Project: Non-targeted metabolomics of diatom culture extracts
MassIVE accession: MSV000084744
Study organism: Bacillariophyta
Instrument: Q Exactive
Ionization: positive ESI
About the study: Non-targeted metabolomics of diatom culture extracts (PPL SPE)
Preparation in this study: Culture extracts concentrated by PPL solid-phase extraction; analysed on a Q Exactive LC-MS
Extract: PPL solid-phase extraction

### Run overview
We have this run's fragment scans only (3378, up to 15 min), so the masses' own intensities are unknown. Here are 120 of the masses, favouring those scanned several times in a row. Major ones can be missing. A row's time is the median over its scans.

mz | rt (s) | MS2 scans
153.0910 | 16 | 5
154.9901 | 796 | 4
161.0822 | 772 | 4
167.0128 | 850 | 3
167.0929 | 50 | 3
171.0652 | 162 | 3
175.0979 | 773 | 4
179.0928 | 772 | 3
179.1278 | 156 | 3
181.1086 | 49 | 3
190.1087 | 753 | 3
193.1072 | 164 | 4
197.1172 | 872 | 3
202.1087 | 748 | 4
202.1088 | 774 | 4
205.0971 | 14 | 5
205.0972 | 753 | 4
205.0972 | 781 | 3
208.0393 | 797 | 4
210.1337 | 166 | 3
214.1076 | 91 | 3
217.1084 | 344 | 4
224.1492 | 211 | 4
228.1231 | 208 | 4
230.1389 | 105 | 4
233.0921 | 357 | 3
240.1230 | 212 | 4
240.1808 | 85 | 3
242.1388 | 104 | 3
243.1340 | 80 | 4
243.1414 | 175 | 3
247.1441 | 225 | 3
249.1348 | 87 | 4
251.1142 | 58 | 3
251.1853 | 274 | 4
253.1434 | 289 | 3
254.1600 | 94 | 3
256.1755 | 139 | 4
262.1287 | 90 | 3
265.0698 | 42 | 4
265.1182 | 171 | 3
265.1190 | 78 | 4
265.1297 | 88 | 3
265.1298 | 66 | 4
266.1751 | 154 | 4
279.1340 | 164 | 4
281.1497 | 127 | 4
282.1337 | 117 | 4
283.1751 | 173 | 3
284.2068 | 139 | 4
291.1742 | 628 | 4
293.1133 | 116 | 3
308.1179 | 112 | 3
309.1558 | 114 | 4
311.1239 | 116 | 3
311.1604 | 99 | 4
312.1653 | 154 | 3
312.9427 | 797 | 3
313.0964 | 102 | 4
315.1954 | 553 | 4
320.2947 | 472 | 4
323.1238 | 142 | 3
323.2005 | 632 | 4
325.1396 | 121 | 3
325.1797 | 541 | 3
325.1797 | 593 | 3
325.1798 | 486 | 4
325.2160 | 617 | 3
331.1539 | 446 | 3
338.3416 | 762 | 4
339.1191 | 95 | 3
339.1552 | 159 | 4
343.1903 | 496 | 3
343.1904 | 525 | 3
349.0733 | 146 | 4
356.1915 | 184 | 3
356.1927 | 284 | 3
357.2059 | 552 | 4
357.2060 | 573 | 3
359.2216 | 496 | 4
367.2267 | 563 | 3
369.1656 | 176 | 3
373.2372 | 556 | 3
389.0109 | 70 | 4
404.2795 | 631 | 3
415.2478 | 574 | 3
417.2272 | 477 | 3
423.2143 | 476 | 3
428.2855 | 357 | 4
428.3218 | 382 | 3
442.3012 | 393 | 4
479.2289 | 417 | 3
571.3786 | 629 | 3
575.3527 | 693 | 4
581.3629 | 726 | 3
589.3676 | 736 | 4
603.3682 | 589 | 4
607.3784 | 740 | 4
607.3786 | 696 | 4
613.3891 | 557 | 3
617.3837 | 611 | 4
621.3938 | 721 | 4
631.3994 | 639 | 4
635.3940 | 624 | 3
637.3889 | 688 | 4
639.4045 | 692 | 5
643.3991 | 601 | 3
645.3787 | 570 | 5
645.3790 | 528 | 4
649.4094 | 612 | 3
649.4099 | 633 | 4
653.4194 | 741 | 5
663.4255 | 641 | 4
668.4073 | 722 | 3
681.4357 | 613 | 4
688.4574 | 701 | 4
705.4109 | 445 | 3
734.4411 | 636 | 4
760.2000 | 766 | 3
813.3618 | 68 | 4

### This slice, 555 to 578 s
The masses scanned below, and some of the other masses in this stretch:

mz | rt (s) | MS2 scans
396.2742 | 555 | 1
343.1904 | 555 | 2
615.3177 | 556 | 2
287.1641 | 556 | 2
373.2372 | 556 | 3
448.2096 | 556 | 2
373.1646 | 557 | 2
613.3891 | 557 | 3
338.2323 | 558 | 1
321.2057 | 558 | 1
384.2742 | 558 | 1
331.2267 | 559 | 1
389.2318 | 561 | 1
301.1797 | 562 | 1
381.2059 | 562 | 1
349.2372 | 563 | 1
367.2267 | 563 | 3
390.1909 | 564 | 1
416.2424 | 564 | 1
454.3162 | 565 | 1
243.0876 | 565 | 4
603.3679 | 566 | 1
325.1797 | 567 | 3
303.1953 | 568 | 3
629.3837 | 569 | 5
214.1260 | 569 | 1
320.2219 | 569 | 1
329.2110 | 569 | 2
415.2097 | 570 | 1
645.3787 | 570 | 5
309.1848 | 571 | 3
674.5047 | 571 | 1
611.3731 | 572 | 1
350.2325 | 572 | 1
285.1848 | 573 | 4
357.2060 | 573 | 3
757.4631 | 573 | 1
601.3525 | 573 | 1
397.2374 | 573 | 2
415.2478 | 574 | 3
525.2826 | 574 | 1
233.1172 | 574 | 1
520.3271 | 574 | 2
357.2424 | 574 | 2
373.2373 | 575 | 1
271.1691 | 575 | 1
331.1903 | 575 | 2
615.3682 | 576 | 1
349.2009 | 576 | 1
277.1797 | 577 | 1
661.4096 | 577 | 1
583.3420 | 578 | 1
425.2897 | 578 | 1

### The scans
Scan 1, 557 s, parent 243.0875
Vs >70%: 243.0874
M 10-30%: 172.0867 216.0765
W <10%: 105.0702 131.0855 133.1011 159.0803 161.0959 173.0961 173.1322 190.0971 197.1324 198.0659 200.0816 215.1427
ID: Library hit: lumichrome; C12H10N4O2; [M+H]+; Cc1cc2nc3nc(O)nc(O)c3nc2cc1C.
Peaks: 243.0874 C12H11N4O2+ (precursor); 216.0765 C11H10N3O2+ (HCN lost); 200.0816 C11H10N3O+ (HNCO lost); 198.0659 C11H8N3O+ (CH3NO lost); 172.0867 C10H10N3+ (C2HNO2 lost)

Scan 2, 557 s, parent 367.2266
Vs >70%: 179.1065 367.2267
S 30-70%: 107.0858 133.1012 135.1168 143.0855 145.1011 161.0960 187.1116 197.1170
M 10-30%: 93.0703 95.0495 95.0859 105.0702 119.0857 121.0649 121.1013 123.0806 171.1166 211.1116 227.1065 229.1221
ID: Ion formula C24H31O3+; adduct and structure open. Estimated probability 1.00.
Peaks: 367.2267 C24H31O3+ (precursor); 229.1221 C15H17O2+; 227.1065 C15H15O2+; 211.1116 C15H15O+; 197.1170 C11H17O3+; 187.1116 C13H15O+; 179.1065 C11H15O2+; 171.1166 C13H15+; 161.0960 C11H13O+; 143.0855 C11H11+; 135.1168 C10H15+; 121.0649 C8H9O+; 119.0857 C9H11+; 107.0858 C8H11+; 105.0702 C8H9+; 95.0859 C7H11+; 95.0495 C6H7O+; 93.0703 C7H9+

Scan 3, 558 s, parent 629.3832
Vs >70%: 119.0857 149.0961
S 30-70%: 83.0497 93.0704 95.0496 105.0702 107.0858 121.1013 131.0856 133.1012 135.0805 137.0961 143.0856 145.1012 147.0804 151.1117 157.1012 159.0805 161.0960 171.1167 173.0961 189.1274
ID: Ion C40H53O6+, likely [M+H]+ of C40H52O6; structure open. Estimated probability 0.93.
Peaks: 189.1274 C13H17O+; 173.0961 C12H13O+; 171.1167 C13H15+; 161.0960 C11H13O+; 159.0805 C11H11O+; 157.1012 C12H13+; 151.1117 C10H15O+; 147.0804 C10H11O+; 143.0856 C11H11+; 137.0961 C9H13O+; 131.0856 C10H11+; 119.0857 C9H11+; 107.0858 C8H11+; 105.0702 C8H9+; 95.0496 C6H7O+; 93.0704 C7H9+; 83.0497 C5H7O+

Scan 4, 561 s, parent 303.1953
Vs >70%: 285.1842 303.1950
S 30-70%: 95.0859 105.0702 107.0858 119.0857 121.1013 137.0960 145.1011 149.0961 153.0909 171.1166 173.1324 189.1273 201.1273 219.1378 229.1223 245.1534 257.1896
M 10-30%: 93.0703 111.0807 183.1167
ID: Ion formula C19H27O3+; adduct and structure open. Estimated probability 1.00.
Peaks: 303.1950 C19H27O3+ (precursor); 285.1842 C19H25O2+ (H2O lost); 257.1896 C18H25O+ (CH2O2 lost); 245.1534 C16H21O2+ (C3H6O lost); 229.1223 C15H17O2+ (C4H10O lost); 219.1378 C14H19O2+ (C5H8O lost); 201.1273 C14H17O+; 189.1273 C13H17O+; 183.1167 C14H15+; 173.1324 C13H17+; 171.1166 C13H15+; 153.0909 C9H13O2+; 137.0960 C9H13O+; 119.0857 C9H11+; 111.0807 C7H11O+; 107.0858 C8H11+; 105.0702 C8H9+; 95.0859 C7H11+; 93.0703 C7H9+

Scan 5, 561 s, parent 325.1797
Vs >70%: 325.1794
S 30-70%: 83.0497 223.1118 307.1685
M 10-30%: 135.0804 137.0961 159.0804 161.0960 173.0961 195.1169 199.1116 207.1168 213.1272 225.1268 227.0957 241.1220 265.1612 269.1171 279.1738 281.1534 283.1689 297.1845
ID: Ion formula C21H25O3+; adduct and structure open. Estimated probability 1.00.
Peaks: 325.1794 C21H25O3+ (precursor); 307.1685 C21H23O2+ (H2O lost); 297.1845 C20H25O2+ (CO lost); 283.1689 C19H23O2+ (C2H2O lost); 281.1534 C19H21O2+ (C2H4O lost); 279.1738 C20H23O+ (CH2O2 lost); 269.1171 C17H17O3+ (C4H8 lost); 241.1220 C16H17O2+ (C5H8O lost); 225.1268 C16H17O+; 223.1118 C16H15O+; 213.1272 C15H17O+; 207.1168 C16H15+; 199.1116 C14H15O+; 195.1169 C15H15+; 173.0961 C12H13O+; 161.0960 C11H13O+; 159.0804 C11H11O+; 137.0961 C9H13O+; 83.0497 C5H7O+

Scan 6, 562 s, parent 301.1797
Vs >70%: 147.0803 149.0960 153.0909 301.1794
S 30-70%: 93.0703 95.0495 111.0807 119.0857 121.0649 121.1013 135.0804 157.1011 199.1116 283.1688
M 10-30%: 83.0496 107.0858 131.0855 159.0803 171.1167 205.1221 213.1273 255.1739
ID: Ion formula C19H25O3+; adduct and structure open. Estimated probability 1.00.
Peaks: 301.1794 C19H25O3+ (precursor); 283.1688 C19H23O2+ (H2O lost); 255.1739 C18H23O+ (CH2O2 lost); 213.1273 C15H17O+ (C4H8O2 lost); 205.1221 C13H17O2+ (C6H8O lost); 199.1116 C14H15O+; 171.1167 C13H15+; 159.0803 C11H11O+; 157.1011 C12H13+; 153.0909 C9H13O2+; 147.0803 C10H11O+; 131.0855 C10H11+; 121.0649 C8H9O+; 119.0857 C9H11+; 111.0807 C7H11O+; 107.0858 C8H11+; 95.0495 C6H7O+; 93.0703 C7H9+; 83.0496 C5H7O+

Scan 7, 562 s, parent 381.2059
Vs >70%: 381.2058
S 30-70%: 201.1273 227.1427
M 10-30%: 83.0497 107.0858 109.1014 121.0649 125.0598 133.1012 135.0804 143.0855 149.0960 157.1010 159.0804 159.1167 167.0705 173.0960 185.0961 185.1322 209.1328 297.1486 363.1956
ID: Ion formula C24H29O4+; adduct and structure open. Estimated probability 0.98.
Peaks: 381.2058 C24H29O4+ (precursor); 363.1956 C24H27O3+ (H2O lost); 297.1486 C19H21O3+ (C5H8O lost); 227.1427 C16H19O+; 209.1328 C16H17+; 201.1273 C14H17O+; 185.1322 C14H17+; 185.0961 C13H13O+; 173.0960 C12H13O+; 167.0705 C9H11O3+; 159.1167 C12H15+; 159.0804 C11H11O+; 157.1010 C12H13+; 143.0855 C11H11+; 125.0598 C7H9O2+; 121.0649 C8H9O+; 109.1014 C8H13+; 107.0858 C8H11+; 83.0497 C5H7O+

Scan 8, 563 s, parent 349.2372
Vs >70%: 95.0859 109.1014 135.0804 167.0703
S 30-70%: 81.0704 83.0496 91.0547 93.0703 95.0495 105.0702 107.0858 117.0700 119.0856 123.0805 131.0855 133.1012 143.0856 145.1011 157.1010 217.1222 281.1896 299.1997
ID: Ion C21H33O4+, likely [M+H]+ of C21H32O4; structure open. Estimated probability 0.83.
Peaks: 281.1896 C20H25O+; 217.1222 C14H17O2+; 167.0703 C9H11O3+; 157.1010 C12H13+; 143.0856 C11H11+; 131.0855 C10H11+; 119.0856 C9H11+; 117.0700 C9H9+; 109.1014 C8H13+; 107.0858 C8H11+; 105.0702 C8H9+; 95.0859 C7H11+; 95.0495 C6H7O+; 93.0703 C7H9+; 91.0547 C7H7+; 83.0496 C5H7O+; 81.0704 C6H9+

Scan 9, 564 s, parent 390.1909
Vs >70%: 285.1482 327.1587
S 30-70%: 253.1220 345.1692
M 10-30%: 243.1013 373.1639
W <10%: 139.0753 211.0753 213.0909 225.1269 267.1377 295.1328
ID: Ion C21H28NO6+, likely [M+NH4]+ of C21H24O6; structure open. Estimated probability 0.97.
Peaks: 373.1639 C21H25O6+ (NH3 lost); 345.1692 C20H25O5+ (CH3NO lost); 327.1587 C20H23O4+ (CH5NO2 lost); 295.1328 C19H19O3+; 285.1482 C18H21O3+; 267.1377 C18H19O2+; 253.1220 C17H17O2+; 243.1013 C15H15O3+; 225.1269 C16H17O+; 213.0909 C14H13O2+; 211.0753 C14H11O2+; 139.0753 C8H11O2+

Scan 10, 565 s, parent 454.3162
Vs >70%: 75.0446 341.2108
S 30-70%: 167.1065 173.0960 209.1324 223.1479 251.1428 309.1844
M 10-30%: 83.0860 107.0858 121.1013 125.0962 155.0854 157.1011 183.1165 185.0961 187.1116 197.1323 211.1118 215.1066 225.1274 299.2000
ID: Ion C25H44NO6+, likely [M+NH4]+ of C25H40O6; structure open. Estimated probability 0.95.
Peaks: 341.2108 C22H29O3+; 225.1274 C16H17O+; 223.1479 C17H19+; 215.1066 C14H15O2+; 211.1118 C15H15O+; 209.1324 C16H17+; 197.1323 C15H17+; 187.1116 C13H15O+; 185.0961 C13H13O+; 183.1165 C14H15+; 173.0960 C12H13O+; 167.1065 C10H15O2+; 157.1011 C12H13+; 155.0854 C12H11+; 125.0962 C8H13O+; 107.0858 C8H11+; 83.0860 C6H11+; 75.0446 C3H7O2+

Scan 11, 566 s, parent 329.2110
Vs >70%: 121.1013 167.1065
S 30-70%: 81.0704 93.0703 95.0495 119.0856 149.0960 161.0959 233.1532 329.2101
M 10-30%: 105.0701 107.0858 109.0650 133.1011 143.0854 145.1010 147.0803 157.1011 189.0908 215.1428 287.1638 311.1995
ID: Ion formula C21H29O3+; adduct and structure open. Estimated probability 1.00.
Peaks: 329.2101 C21H29O3+ (precursor); 287.1638 C18H23O3+ (C3H6 lost); 233.1532 C15H21O2+ (C6H8O lost); 215.1428 C15H19O+; 189.0908 C12H13O2+; 167.1065 C10H15O2+; 161.0959 C11H13O+; 157.1011 C12H13+; 147.0803 C10H11O+; 143.0854 C11H11+; 119.0856 C9H11+; 109.0650 C7H9O+; 107.0858 C8H11+; 105.0701 C8H9+; 95.0495 C6H7O+; 93.0703 C7H9+; 81.0704 C6H9+

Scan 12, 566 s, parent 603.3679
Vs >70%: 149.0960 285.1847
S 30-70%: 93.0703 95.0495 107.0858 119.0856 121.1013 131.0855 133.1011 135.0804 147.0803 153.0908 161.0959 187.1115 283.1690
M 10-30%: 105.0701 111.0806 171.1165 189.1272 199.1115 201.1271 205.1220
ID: Tentative formulas, best first: C38H51O6+ 0.88. The first would be C38H50O6 as [M+H]+. Under C38H51O6+: peaks explained: 285.1847 C19H25O2+, 283.1690 C19H23O2+, 205.1220 C13H17O2+, 201.1271 C14H17O+, 199.1115 C14H15O+, 189.1272 C13H17O+, 187.1115 C13H15O+, 171.1165 C13H15+, 161.0959 C11H13O+, 153.0908 C9H13O2+, 147.0803 C10H11O+, 131.0855 C10H11+, 119.0856 C9H11+, 111.0806 C7H11O+, 107.0858 C8H11+, 105.0701 C8H9+, 95.0495 C6H7O+, 93.0703 C7H9+.

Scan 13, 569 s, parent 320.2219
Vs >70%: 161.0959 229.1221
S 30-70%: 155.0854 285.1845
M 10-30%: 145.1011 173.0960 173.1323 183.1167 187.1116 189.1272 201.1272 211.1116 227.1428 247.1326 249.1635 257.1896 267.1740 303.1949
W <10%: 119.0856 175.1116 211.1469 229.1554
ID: Ion C19H30NO3+, likely [M+NH4]+ of C19H26O3; structure open. Estimated probability 0.99.
Peaks: 303.1949 C19H27O3+ (NH3 lost); 285.1845 C19H25O2+ (H2O + NH3 lost); 267.1740 C19H23O+ (2 H2O + NH3 lost); 257.1896 C18H25O+ (CH5NO2 lost); 249.1635 C19H21+; 247.1326 C15H19O3+ (C4H11N lost); 227.1428 C16H19O+; 201.1272 C14H17O+; 189.1272 C13H17O+; 187.1116 C13H15O+; 175.1116 C12H15O+; 173.1323 C13H17+; 173.0960 C12H13O+; 161.0959 C11H13O+; 155.0854 C12H11+; 119.0856 C9H11+

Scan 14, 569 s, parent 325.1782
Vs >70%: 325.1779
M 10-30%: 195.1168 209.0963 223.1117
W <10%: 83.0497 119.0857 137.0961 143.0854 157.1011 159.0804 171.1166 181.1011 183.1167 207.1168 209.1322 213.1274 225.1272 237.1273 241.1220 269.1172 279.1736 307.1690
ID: Ion formula C19H26NaO3+; adduct and structure open. Another ion of the same compound would help confirm this. Estimated probability 0.95.
Peaks: 325.1779 C19H26NaO3+ (precursor); 241.1220 C16H17O2+; 237.1273 C17H17O+; 225.1272 C16H17O+; 223.1117 C16H15O+; 213.1274 C15H17O+; 209.1322 C16H17+; 207.1168 C16H15+; 195.1168 C15H15+; 183.1167 C14H15+; 181.1011 C14H13+; 171.1166 C13H15+; 159.0804 C11H11O+; 157.1011 C12H13+; 143.0854 C11H11+; 137.0961 C9H13O+; 119.0857 C9H11+; 83.0497 C5H7O+

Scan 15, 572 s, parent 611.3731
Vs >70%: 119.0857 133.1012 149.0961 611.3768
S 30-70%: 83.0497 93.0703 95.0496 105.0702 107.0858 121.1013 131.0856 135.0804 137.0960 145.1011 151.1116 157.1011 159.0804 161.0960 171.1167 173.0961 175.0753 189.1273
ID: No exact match. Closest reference: Astaxanthin, CC(C=CC=C(C)C=CC1C(C)C(=O)C(=O)CC1(C)C)=CC=CC=C(C)C=CC=C(C)C=CC1C(C)C(=O)C(=O)CC1(C)C ([M+H]+ 597.3938), shifted by +13.9793 (+O -H2). So [M+H]+ of C40H50O5. Treat the relationship as a lead only.
Peaks: 611.3768 C40H51O5+ (precursor); 189.1273 C13H17O+; 175.0753 C11H11O2+; 173.0961 C12H13O+; 171.1167 C13H15+; 161.0960 C11H13O+; 159.0804 C11H11O+; 157.1011 C12H13+; 137.0960 C9H13O+; 131.0856 C10H11+; 119.0857 C9H11+; 107.0858 C8H11+; 105.0702 C8H9+; 95.0496 C6H7O+; 93.0703 C7H9+; 83.0497 C5H7O+

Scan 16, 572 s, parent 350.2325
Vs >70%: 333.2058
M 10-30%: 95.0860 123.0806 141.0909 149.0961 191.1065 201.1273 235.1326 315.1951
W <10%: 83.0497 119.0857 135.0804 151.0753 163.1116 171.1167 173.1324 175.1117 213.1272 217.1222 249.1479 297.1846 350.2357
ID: Ion C20H32NO4+, likely [M+NH4]+ of C20H28O4; structure open. Estimated probability 0.99.
Peaks: 350.2357 C20H32NO4+ (precursor); 333.2058 C20H29O4+ (NH3 lost); 315.1951 C20H27O3+ (H2O + NH3 lost); 297.1846 C20H25O2+ (2 H2O + NH3 lost); 249.1479 C15H21O3+; 235.1326 C14H19O3+; 217.1222 C14H17O2+; 201.1273 C14H17O+; 191.1065 C12H15O2+; 175.1117 C12H15O+; 173.1324 C13H17+; 171.1167 C13H15+; 163.1116 C11H15O+; 151.0753 C9H11O2+; 141.0909 C8H13O2+; 119.0857 C9H11+; 95.0860 C7H11+; 83.0497 C5H7O+

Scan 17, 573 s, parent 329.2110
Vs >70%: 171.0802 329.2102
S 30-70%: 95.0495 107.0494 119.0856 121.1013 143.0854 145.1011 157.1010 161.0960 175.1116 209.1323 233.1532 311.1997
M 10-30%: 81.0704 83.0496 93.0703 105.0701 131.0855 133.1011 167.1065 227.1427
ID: Ion formula C21H29O3+; adduct and structure open. Estimated probability 1.00.
Peaks: 329.2102 C21H29O3+ (precursor); 233.1532 C15H21O2+ (C6H8O lost); 227.1427 C16H19O+; 209.1323 C16H17+; 175.1116 C12H15O+; 171.0802 C12H11O+; 167.1065 C10H15O2+; 161.0960 C11H13O+; 157.1010 C12H13+; 143.0854 C11H11+; 131.0855 C10H11+; 119.0856 C9H11+; 107.0494 C7H7O+; 105.0701 C8H9+; 95.0495 C6H7O+; 93.0703 C7H9+; 83.0496 C5H7O+; 81.0704 C6H9+

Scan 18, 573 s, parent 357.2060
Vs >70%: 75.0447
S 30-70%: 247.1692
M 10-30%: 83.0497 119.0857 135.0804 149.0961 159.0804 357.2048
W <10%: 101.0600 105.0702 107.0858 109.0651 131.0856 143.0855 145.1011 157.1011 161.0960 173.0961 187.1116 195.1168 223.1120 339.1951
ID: Ion formula C22H29O4+; adduct and structure open. Estimated probability 1.00.
Peaks: 357.2048 C22H29O4+ (precursor); 339.1951 C22H27O3+ (H2O lost); 247.1692 C16H23O2+; 223.1120 C16H15O+; 195.1168 C15H15+; 187.1116 C13H15O+; 173.0961 C12H13O+; 161.0960 C11H13O+; 159.0804 C11H11O+; 157.1011 C12H13+; 143.0855 C11H11+; 131.0856 C10H11+; 119.0857 C9H11+; 109.0651 C7H9O+; 107.0858 C8H11+; 105.0702 C8H9+; 101.0600 C5H9O2+; 83.0497 C5H7O+; 75.0447 C3H7O2+

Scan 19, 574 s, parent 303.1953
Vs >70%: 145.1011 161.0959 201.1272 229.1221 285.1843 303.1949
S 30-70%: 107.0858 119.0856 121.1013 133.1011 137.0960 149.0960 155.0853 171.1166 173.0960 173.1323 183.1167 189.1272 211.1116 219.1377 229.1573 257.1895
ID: Ion formula C19H27O3+; adduct and structure open. Estimated probability 1.00.
Peaks: 303.1949 C19H27O3+ (precursor); 285.1843 C19H25O2+ (H2O lost); 257.1895 C18H25O+ (CH2O2 lost); 229.1221 C15H17O2+ (C4H10O lost); 219.1377 C14H19O2+ (C5H8O lost); 201.1272 C14H17O+; 189.1272 C13H17O+; 183.1167 C14H15+; 173.1323 C13H17+; 173.0960 C12H13O+; 171.1166 C13H15+; 161.0959 C11H13O+; 155.0853 C12H11+; 137.0960 C9H13O+; 119.0856 C9H11+; 107.0858 C8H11+

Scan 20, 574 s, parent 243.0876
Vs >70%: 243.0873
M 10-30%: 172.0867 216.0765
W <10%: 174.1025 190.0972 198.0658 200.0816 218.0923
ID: Level 2: lumichrome | C12H10N4O2 | [M+H]+ | Cc1cc2nc3nc(O)nc(O)c3nc2cc1C Stereochemistry is not determined. Compound class: Organoheterocyclic compounds / Pteridines and derivatives.
Peaks: 243.0873 C12H11N4O2+ (precursor); 216.0765 C11H10N3O2+ (HCN lost); 200.0816 C11H10N3O+ (HNCO lost); 198.0658 C11H8N3O+ (CH3NO lost); 172.0867 C10H10N3+ (C2HNO2 lost)

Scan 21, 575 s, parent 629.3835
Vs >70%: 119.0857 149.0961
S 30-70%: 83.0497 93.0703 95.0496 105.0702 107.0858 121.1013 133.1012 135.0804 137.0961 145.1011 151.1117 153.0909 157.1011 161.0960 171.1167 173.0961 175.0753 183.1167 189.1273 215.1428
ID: Ion C40H53O6+, likely [M+H]+ of C40H52O6; structure open. Estimated probability 0.93. Likely class: Prenol lipids.
Peaks: 215.1428 C15H19O+; 189.1273 C13H17O+; 183.1167 C14H15+; 175.0753 C11H11O2+; 173.0961 C12H13O+; 171.1167 C13H15+; 161.0960 C11H13O+; 157.1011 C12H13+; 153.0909 C9H13O2+; 151.1117 C10H15O+; 137.0961 C9H13O+; 119.0857 C9H11+; 107.0858 C8H11+; 105.0702 C8H9+; 95.0496 C6H7O+; 93.0703 C7H9+; 83.0497 C5H7O+

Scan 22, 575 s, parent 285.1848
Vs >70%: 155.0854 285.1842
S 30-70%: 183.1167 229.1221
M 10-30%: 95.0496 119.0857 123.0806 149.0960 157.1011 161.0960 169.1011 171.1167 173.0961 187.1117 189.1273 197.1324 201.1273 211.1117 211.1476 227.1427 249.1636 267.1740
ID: Ion formula C19H25O2+; adduct and structure open. Estimated probability 1.00.
Peaks: 285.1842 C19H25O2+ (precursor); 267.1740 C19H23O+ (H2O lost); 249.1636 C19H21+ (2 H2O lost); 229.1221 C15H17O2+ (C4H8 lost); 227.1427 C16H19O+ (C3H6O lost); 211.1476 C16H19+ (C3H6O2 lost); 211.1117 C15H15O+ (C4H10O lost); 201.1273 C14H17O+ (C5H8O lost); 197.1324 C15H17+ (C4H8O2 lost); 189.1273 C13H17O+ (C6H8O lost); 187.1117 C13H15O+ (C6H10O lost); 183.1167 C14H15+; 173.0961 C12H13O+; 171.1167 C13H15+; 169.1011 C13H13+; 161.0960 C11H13O+; 157.1011 C12H13+; 155.0854 C12H11+; 119.0857 C9H11+; 95.0496 C6H7O+

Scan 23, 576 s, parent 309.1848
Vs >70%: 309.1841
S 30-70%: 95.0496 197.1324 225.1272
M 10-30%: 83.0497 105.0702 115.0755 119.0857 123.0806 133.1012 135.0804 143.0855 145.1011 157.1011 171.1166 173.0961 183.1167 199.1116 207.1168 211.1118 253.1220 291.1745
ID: Ion formula C21H25O2+; adduct and structure open. Estimated probability 1.00.
Peaks: 309.1841 C21H25O2+ (precursor); 291.1745 C21H23O+ (H2O lost); 253.1220 C17H17O2+ (C4H8 lost); 225.1272 C16H17O+ (C5H8O lost); 211.1118 C15H15O+ (C6H10O lost); 207.1168 C16H15+; 199.1116 C14H15O+; 197.1324 C15H17+; 183.1167 C14H15+; 173.0961 C12H13O+; 171.1166 C13H15+; 157.1011 C12H13+; 143.0855 C11H11+; 119.0857 C9H11+; 115.0755 C6H11O2+; 105.0702 C8H9+; 95.0496 C6H7O+; 83.0497 C5H7O+

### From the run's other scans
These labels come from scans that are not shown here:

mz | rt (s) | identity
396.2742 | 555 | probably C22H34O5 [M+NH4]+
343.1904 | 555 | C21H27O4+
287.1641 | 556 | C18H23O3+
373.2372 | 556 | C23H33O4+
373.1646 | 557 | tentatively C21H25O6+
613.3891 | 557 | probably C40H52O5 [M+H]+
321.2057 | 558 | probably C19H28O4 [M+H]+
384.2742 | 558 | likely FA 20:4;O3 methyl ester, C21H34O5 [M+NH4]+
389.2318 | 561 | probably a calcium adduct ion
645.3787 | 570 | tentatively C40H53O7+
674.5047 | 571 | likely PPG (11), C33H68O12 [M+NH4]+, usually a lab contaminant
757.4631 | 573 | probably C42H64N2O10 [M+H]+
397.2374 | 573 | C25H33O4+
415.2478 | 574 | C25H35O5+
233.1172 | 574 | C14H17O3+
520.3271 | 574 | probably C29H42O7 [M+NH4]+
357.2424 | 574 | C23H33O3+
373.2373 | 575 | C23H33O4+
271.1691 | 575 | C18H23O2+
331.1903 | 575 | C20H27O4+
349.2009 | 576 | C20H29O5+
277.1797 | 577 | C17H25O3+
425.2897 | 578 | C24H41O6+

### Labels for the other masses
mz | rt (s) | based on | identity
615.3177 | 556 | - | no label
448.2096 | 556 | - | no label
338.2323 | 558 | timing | probably [M+NH4]+ of the molecule that gives 321.2057 (C19H28O4)
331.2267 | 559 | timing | probably [M+H-H2O]+ of the molecule that gives 349.2372 (C21H32O4)
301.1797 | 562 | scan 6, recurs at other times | C19H25O3+ (perhaps background, or a peak's tail)
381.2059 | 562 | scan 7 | C24H29O4+
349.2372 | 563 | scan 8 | probably C21H32O4 [M+H]+
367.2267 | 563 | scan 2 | C24H31O3+
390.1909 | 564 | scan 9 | probably C21H24O6 [M+NH4]+
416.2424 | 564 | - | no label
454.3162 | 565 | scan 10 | probably C25H40O6 [M+NH4]+
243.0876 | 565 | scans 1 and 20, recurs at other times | putatively lumichrome, C12H10N4O2 [M+H]+ (perhaps background, or a peak's tail)
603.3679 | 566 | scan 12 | no label
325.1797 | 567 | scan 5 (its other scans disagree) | C21H25O3+
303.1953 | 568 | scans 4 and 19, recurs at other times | C19H27O3+ (perhaps background, or a peak's tail)
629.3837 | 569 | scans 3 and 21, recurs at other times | probably C40H52O6 [M+H]+ (perhaps background, or a peak's tail)
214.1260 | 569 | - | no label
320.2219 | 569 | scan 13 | probably C19H26O3 [M+NH4]+
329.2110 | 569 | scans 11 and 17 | C21H29O3+
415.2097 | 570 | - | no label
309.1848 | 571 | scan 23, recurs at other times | C21H25O2+ (perhaps background, or a peak's tail)
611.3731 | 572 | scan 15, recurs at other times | probably C40H50O5 [M+H]+ (perhaps background, or a peak's tail)
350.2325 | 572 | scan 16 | probably C20H28O4 [M+NH4]+
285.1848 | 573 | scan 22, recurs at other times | C19H25O2+ (perhaps background, or a peak's tail)
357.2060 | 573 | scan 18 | C22H29O4+
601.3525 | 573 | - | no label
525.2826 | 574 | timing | probably [M+Na]+ of the molecule that gives 520.3271 (C29H42O7)
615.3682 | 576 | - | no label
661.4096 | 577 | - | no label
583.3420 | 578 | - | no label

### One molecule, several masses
- At 558 s, 2 masses probably come from one molecule, C19H28O4: 321.2057 [M+H]+ and 338.2323 [M+NH4]+.
- At 563 s, 2 masses probably come from one molecule, C21H32O4: 349.2372 [M+H]+ and 331.2267 [M+H-H2O]+.
- At 574 s, 2 masses probably come from one molecule, C29H42O7: 520.3271 [M+NH4]+ and 525.2826 [M+Na]+.